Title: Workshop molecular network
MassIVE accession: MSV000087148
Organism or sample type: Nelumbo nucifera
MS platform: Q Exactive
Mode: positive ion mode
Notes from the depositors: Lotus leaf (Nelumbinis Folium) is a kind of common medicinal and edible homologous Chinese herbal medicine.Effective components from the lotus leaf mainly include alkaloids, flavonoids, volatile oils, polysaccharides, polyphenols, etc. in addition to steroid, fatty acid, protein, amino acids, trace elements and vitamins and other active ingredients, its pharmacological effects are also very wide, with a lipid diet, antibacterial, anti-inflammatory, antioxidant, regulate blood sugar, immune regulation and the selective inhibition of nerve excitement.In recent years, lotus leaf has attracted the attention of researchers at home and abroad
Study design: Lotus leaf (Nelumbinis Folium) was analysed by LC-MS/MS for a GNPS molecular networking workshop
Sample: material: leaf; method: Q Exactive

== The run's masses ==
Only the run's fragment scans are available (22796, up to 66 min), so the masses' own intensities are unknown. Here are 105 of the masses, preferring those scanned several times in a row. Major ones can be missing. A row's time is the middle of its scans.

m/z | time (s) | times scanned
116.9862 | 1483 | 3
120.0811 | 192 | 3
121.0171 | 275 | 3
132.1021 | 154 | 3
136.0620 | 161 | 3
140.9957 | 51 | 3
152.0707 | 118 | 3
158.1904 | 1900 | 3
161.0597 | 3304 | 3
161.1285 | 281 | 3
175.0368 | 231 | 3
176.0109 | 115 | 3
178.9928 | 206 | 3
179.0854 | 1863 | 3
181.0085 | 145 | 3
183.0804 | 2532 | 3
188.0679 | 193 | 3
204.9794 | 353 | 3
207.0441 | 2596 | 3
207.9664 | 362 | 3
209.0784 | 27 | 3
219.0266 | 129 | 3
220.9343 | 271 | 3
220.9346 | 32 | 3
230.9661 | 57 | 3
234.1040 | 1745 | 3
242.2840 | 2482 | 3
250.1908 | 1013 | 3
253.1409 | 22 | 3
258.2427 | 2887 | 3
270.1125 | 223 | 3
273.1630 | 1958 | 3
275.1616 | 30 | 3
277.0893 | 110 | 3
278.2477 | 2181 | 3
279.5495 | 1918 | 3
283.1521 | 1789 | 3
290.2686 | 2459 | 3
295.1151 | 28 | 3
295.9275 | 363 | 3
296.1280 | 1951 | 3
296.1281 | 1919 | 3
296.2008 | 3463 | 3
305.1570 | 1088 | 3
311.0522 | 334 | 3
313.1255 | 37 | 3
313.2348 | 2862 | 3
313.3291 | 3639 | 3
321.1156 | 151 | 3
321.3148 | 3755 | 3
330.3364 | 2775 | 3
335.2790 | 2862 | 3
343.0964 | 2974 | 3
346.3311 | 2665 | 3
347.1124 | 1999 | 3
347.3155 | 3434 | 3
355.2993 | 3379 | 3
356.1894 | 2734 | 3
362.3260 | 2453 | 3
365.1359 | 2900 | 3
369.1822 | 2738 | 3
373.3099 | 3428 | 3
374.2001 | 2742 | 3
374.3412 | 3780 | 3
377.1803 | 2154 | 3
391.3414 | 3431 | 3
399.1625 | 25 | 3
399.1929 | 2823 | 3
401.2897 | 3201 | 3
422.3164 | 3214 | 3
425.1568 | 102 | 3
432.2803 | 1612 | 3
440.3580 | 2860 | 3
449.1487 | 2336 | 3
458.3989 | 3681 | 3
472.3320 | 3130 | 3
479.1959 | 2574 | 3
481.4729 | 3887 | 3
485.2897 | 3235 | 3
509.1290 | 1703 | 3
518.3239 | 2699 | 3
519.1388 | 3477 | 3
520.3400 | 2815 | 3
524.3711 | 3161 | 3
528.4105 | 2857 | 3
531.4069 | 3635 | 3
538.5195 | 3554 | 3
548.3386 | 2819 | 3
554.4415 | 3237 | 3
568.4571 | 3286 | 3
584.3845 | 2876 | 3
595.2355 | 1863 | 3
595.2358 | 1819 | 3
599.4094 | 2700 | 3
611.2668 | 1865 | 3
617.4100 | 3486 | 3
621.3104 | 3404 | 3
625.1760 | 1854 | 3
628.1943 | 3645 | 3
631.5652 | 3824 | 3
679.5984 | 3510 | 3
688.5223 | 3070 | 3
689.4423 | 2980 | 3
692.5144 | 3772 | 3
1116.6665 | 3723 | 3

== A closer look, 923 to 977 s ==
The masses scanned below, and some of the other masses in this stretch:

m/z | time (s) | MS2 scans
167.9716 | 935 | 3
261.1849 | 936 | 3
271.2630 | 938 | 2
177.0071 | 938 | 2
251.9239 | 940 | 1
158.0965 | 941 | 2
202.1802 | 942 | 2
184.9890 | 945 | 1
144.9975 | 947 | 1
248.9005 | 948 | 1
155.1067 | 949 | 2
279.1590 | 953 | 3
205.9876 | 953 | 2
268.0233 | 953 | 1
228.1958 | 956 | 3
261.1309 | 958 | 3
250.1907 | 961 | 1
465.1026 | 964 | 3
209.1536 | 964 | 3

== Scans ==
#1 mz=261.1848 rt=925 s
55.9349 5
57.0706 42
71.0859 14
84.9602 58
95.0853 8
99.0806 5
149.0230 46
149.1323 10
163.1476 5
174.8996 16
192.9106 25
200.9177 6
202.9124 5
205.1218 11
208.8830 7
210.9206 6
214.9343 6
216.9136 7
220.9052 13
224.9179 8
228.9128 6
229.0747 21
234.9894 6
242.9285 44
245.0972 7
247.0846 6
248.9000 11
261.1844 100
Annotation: Ion formula probably C17H25O2+. The call may need more than this one scan.

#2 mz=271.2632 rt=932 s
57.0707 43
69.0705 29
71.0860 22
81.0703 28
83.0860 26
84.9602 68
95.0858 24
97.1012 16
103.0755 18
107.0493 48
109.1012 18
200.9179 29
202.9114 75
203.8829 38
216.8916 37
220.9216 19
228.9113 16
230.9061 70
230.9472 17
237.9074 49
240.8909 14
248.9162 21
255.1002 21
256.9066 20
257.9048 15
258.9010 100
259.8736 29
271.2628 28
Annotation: C17H35O2+; most likely C17H34O2 as [M+H]+. No structure assigned. Some main peaks are unassigned, so the spectrum may be mixed.

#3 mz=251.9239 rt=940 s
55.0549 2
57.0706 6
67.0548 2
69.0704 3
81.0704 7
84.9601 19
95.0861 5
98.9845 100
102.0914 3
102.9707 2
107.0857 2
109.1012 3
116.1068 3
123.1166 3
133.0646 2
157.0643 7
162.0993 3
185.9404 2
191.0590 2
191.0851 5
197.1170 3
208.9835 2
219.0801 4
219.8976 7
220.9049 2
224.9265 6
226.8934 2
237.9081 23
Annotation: Reads as inorganic or metal-containing ion. Estimated probability 0.80.

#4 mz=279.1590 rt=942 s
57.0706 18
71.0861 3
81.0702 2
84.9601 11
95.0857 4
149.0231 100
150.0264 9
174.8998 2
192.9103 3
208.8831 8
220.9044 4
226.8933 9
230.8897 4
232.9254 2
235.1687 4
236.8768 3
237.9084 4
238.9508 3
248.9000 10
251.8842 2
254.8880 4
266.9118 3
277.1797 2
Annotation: Ion formula C16H23O4+; adduct and structure open. Estimated probability 1.00. Likely class: Benzene and substituted derivatives.
Assigned peaks: 57.0706 C4H9+; 149.0231 C8H5O3+
Structure candidates for C16H22O4 [M+H]+, most likely first: Octyl hydrogen phthalate, CCCCCCCCOC(=O)c1ccccc1C(=O)O 0.19; Diisobutyl phthalate, CC(C)COC(=O)c1ccccc1C(=O)OCC(C)C 0.08; MEHP, CCCCC(CC)COC(=O)c1ccccc1C(=O)O 0.07; Dibutyl phthalate, CCCCOC(=O)c1ccccc1C(=O)OCCCC 0.05; something else 0.61

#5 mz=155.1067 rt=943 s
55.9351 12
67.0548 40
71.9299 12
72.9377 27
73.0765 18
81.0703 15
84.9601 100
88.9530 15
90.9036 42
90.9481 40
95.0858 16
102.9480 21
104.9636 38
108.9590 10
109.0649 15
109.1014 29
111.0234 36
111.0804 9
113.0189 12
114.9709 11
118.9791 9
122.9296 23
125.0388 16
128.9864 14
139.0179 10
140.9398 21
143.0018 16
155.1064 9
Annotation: C9H15O2+; most likely C9H14O2 as [M+H]+. No structure assigned. Some main peaks are unassigned, so the spectrum may be mixed.

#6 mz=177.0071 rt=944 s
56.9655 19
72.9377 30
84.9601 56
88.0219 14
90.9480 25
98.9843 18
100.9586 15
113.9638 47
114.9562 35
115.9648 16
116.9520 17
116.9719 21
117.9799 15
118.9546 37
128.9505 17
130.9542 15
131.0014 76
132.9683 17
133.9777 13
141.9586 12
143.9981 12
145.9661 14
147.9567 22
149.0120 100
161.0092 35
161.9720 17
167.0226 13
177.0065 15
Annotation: Reads as inorganic or metal-containing ion. Estimated probability 0.65.

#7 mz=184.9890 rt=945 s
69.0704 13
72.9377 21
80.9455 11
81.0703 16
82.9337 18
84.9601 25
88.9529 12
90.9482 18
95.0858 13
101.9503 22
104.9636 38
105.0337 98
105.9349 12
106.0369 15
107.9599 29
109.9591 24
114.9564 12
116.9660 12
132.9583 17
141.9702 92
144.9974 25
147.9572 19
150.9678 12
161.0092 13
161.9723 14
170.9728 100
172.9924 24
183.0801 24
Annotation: Reads as inorganic or metal-containing ion. Estimated probability 0.80.

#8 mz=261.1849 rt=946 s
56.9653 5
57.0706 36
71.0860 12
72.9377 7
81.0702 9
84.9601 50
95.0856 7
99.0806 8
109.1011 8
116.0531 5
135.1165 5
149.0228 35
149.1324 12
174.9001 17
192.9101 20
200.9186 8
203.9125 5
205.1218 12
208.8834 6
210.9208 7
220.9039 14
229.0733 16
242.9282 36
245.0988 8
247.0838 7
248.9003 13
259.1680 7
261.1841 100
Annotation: Mass differences fit C4H8 to 205.1218. By mass alone: 149.1324 C11H17+, 135.1165 C10H15+, 109.1011 C8H13+, 99.0806 C6H11O+, 95.0856 C7H11+, 81.0702 C6H9+, 71.0860 C5H11+. No confident formula. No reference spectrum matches.

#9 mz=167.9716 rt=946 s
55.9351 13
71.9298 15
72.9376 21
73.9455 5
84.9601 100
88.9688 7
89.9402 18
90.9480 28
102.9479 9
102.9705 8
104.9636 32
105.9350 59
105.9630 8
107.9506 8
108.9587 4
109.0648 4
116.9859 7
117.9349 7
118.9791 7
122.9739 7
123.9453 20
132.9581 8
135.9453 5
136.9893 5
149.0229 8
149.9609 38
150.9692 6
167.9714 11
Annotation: Reads as inorganic or metal-containing ion. Estimated probability 0.80.

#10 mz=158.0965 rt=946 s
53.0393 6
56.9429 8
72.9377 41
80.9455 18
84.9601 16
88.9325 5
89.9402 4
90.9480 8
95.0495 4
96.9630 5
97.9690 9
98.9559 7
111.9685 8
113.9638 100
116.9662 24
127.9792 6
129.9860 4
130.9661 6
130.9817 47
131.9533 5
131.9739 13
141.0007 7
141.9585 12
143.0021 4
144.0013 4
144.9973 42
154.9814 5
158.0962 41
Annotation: Reads as inorganic or metal-containing ion. Estimated probability 0.80.

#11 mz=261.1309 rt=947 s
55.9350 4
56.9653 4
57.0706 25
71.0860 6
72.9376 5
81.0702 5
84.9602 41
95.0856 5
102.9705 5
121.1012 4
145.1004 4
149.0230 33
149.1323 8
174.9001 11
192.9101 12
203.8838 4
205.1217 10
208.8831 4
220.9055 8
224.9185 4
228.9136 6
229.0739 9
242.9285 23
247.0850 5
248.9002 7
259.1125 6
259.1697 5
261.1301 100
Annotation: By mass alone: 149.1323 C11H17+, 121.1012 C9H13+, 95.0856 C7H11+, 81.0702 C6H9+, 71.0860 C5H11+. No confident formula. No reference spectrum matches.

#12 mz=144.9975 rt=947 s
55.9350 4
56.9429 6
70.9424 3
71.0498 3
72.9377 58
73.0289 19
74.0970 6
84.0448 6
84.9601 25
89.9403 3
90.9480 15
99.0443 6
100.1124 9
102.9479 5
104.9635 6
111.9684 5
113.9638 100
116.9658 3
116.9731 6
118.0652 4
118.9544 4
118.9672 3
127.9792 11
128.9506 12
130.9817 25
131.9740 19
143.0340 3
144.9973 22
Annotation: Reads as inorganic or metal-containing ion. Estimated probability 0.80.

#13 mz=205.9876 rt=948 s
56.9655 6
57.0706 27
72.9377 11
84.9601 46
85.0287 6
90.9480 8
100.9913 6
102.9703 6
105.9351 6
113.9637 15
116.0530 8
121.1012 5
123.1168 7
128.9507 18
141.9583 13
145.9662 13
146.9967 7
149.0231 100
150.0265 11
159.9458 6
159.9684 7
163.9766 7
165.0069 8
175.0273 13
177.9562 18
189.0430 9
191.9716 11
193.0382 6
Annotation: Mass differences fit C2H4 to 177.9562, C2H4O2 to 145.9662. No confident formula. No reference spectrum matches.

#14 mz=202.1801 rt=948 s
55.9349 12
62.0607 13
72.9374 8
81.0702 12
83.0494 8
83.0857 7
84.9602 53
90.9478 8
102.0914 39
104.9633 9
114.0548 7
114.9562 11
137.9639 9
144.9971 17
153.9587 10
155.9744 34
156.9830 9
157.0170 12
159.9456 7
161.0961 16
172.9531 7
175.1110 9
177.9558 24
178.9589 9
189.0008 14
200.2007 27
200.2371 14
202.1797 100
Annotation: Ion formula C11H24NO2+; adduct and structure open. Some main peaks are unassigned, so the spectrum may be mixed.

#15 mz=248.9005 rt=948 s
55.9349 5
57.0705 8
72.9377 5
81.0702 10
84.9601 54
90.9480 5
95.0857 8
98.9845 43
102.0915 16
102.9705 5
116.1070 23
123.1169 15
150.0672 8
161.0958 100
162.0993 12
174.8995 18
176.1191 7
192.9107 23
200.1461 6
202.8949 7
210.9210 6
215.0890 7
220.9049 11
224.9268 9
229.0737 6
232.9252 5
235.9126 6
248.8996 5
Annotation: Reads as inorganic or metal-containing ion. Estimated probability 0.80.

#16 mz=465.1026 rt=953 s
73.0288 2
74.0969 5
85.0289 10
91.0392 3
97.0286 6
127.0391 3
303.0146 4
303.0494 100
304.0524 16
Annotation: Level 2: Hyperoside | C21H20O12 | [M+H]+ | O=c1c(OC2OC(CO)C(O)C(O)C2O)c(-c2ccc(O)c(O)c2)oc2cc(O)cc(O)c12 The isomer Isoquercitroside (O=c1c(OC2OC(C(O)CO)C(O)C2O)c(-c2ccc(O)c(O)c2)oc2cc(O)cc(O)c12) fits about as well. (Phenylpropanoids and polyketides > Flavonoids).
Assigned peaks: 85.0289 C4H5O2+; 91.0392 C3H7O3+; 97.0286 C5H5O2+; 303.0494 C15H11O7+

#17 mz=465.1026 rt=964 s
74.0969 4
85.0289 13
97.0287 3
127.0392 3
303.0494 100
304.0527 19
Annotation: [M+H]+ of Hyperoside (C21H20O12); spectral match. O=c1c(OC2OC(CO)C(O)C(O)C2O)c(-c2ccc(O)c(O)c2)oc2cc(O)cc(O)c12 Could also be Isoquercitroside (O=c1c(OC2OC(C(O)CO)C(O)C2O)c(-c2ccc(O)c(O)c2)oc2cc(O)cc(O)c12). Compound class: Flavonoids.
Assigned peaks: 85.0289 C4H5O2+; 97.0287 C5H5O2+; 303.0494 C15H11O7+

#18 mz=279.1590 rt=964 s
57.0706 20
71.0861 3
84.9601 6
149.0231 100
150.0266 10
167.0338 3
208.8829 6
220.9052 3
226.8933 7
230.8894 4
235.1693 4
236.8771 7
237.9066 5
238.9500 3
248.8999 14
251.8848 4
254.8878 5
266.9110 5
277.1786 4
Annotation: Ion formula C16H23O4+; adduct and structure open. Estimated probability 1.00. Likely class: Benzene and substituted derivatives.
Assigned peaks: 57.0706 C4H9+; 149.0231 C8H5O3+
Structure candidates for C16H22O4 [M+H]+, most likely first: Octyl hydrogen phthalate, CCCCCCCCOC(=O)c1ccccc1C(=O)O 0.19; Diisobutyl phthalate, CC(C)COC(=O)c1ccccc1C(=O)OCC(C)C 0.08; MEHP, CCCCC(CC)COC(=O)c1ccccc1C(=O)O 0.06; Dibutyl phthalate, CCCCOC(=O)c1ccccc1C(=O)OCCCC 0.05; something else 0.62

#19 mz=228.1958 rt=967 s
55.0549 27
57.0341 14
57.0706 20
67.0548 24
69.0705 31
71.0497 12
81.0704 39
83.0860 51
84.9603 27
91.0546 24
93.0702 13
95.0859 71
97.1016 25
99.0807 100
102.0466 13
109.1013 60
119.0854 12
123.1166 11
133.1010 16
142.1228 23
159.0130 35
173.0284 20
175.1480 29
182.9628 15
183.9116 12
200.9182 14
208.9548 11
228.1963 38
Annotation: Ion formula C13H26NO2+; adduct and structure open. Estimated probability 1.00.
Assigned peaks: 55.0549 C4H7+; 57.0341 C3H5O+; 57.0706 C4H9+; 67.0548 C5H7+; 69.0705 C5H9+; 71.0497 C4H7O+; 81.0704 C6H9+; 83.0860 C6H11+; 91.0546 C7H7+; 93.0702 C7H9+; 95.0859 C7H11+; 97.1016 C7H13+; 99.0807 C6H11O+; 109.1013 C8H13+; 119.0854 C9H11+; 123.1166 C9H15+; 133.1010 C10H13+; 175.1480 C13H19+ loss of 2 H2O + NH3; 228.1963 C13H26NO2+ (precursor)

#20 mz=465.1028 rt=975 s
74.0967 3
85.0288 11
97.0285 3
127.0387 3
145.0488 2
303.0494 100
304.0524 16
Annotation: Hyperoside, C21H20O12, [M+H]+, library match (level 2). SMILES O=c1c(OC2OC(CO)C(O)C(O)C2O)c(-c2ccc(O)c(O)c2)oc2cc(O)cc(O)c12 Ambiguous: Isoquercitroside (O=c1c(OC2OC(C(O)CO)C(O)C2O)c(-c2ccc(O)c(O)c2)oc2cc(O)cc(O)c12) fits too. Compound class: Phenylpropanoids and polyketides / Flavonoids.
Assigned peaks: 85.0288 C4H5O2+; 97.0285 C5H5O2+; 303.0494 C15H11O7+

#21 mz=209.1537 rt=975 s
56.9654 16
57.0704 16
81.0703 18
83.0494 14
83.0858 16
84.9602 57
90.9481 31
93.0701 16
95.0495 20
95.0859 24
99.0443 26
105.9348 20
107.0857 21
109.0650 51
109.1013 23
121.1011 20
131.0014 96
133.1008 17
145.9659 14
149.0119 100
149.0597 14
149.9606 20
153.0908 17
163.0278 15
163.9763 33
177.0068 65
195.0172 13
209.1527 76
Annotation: C13H21O2+; most likely C13H20O2 as [M+H]+. No structure assigned. Some main peaks are unassigned, so the spectrum may be mixed.

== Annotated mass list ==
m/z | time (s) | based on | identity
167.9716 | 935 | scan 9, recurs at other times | probably an inorganic or metal-containing ion (perhaps background, or a peak's tail)
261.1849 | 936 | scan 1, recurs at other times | tentatively C17H25O2+ (perhaps background, or a peak's tail)
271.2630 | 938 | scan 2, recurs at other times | probably C17H34O2 [M+H]+ (the spectrum may be mixed) (perhaps background, or a peak's tail)
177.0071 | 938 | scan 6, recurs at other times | probably an inorganic or metal-containing ion (perhaps background, or a peak's tail)
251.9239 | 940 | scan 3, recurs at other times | probably an inorganic or metal-containing ion (perhaps background, or a peak's tail)
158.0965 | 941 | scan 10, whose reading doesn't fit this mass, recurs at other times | unknown (perhaps background, or a peak's tail)
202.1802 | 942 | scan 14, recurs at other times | probably C11H24NO2+ (the spectrum may be mixed) (perhaps background, or a peak's tail)
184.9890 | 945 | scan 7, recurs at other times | probably an inorganic or metal-containing ion (perhaps background, or a peak's tail)
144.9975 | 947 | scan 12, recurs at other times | probably an inorganic or metal-containing ion (perhaps background, or a peak's tail)
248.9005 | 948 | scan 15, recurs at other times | probably an inorganic or metal-containing ion (perhaps background, or a peak's tail)
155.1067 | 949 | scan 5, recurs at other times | probably C9H14O2 [M+H]+ (the spectrum may be mixed) (perhaps background, or a peak's tail)
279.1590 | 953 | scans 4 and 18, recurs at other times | C16H23O4+ (perhaps background, or a peak's tail)
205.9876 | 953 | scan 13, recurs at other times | unknown (perhaps background, or a peak's tail)
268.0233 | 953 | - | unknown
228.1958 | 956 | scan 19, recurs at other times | C13H26NO2+ (perhaps background, or a peak's tail)
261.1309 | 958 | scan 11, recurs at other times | unknown (perhaps background, or a peak's tail)
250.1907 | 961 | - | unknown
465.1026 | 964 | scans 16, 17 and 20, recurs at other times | putatively Hyperoside or an isomer, C21H20O12 [M+H]+ (perhaps background, or a peak's tail)
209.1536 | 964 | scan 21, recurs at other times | probably C13H20O2 [M+H]+ (the spectrum may be mixed) (perhaps background, or a peak's tail)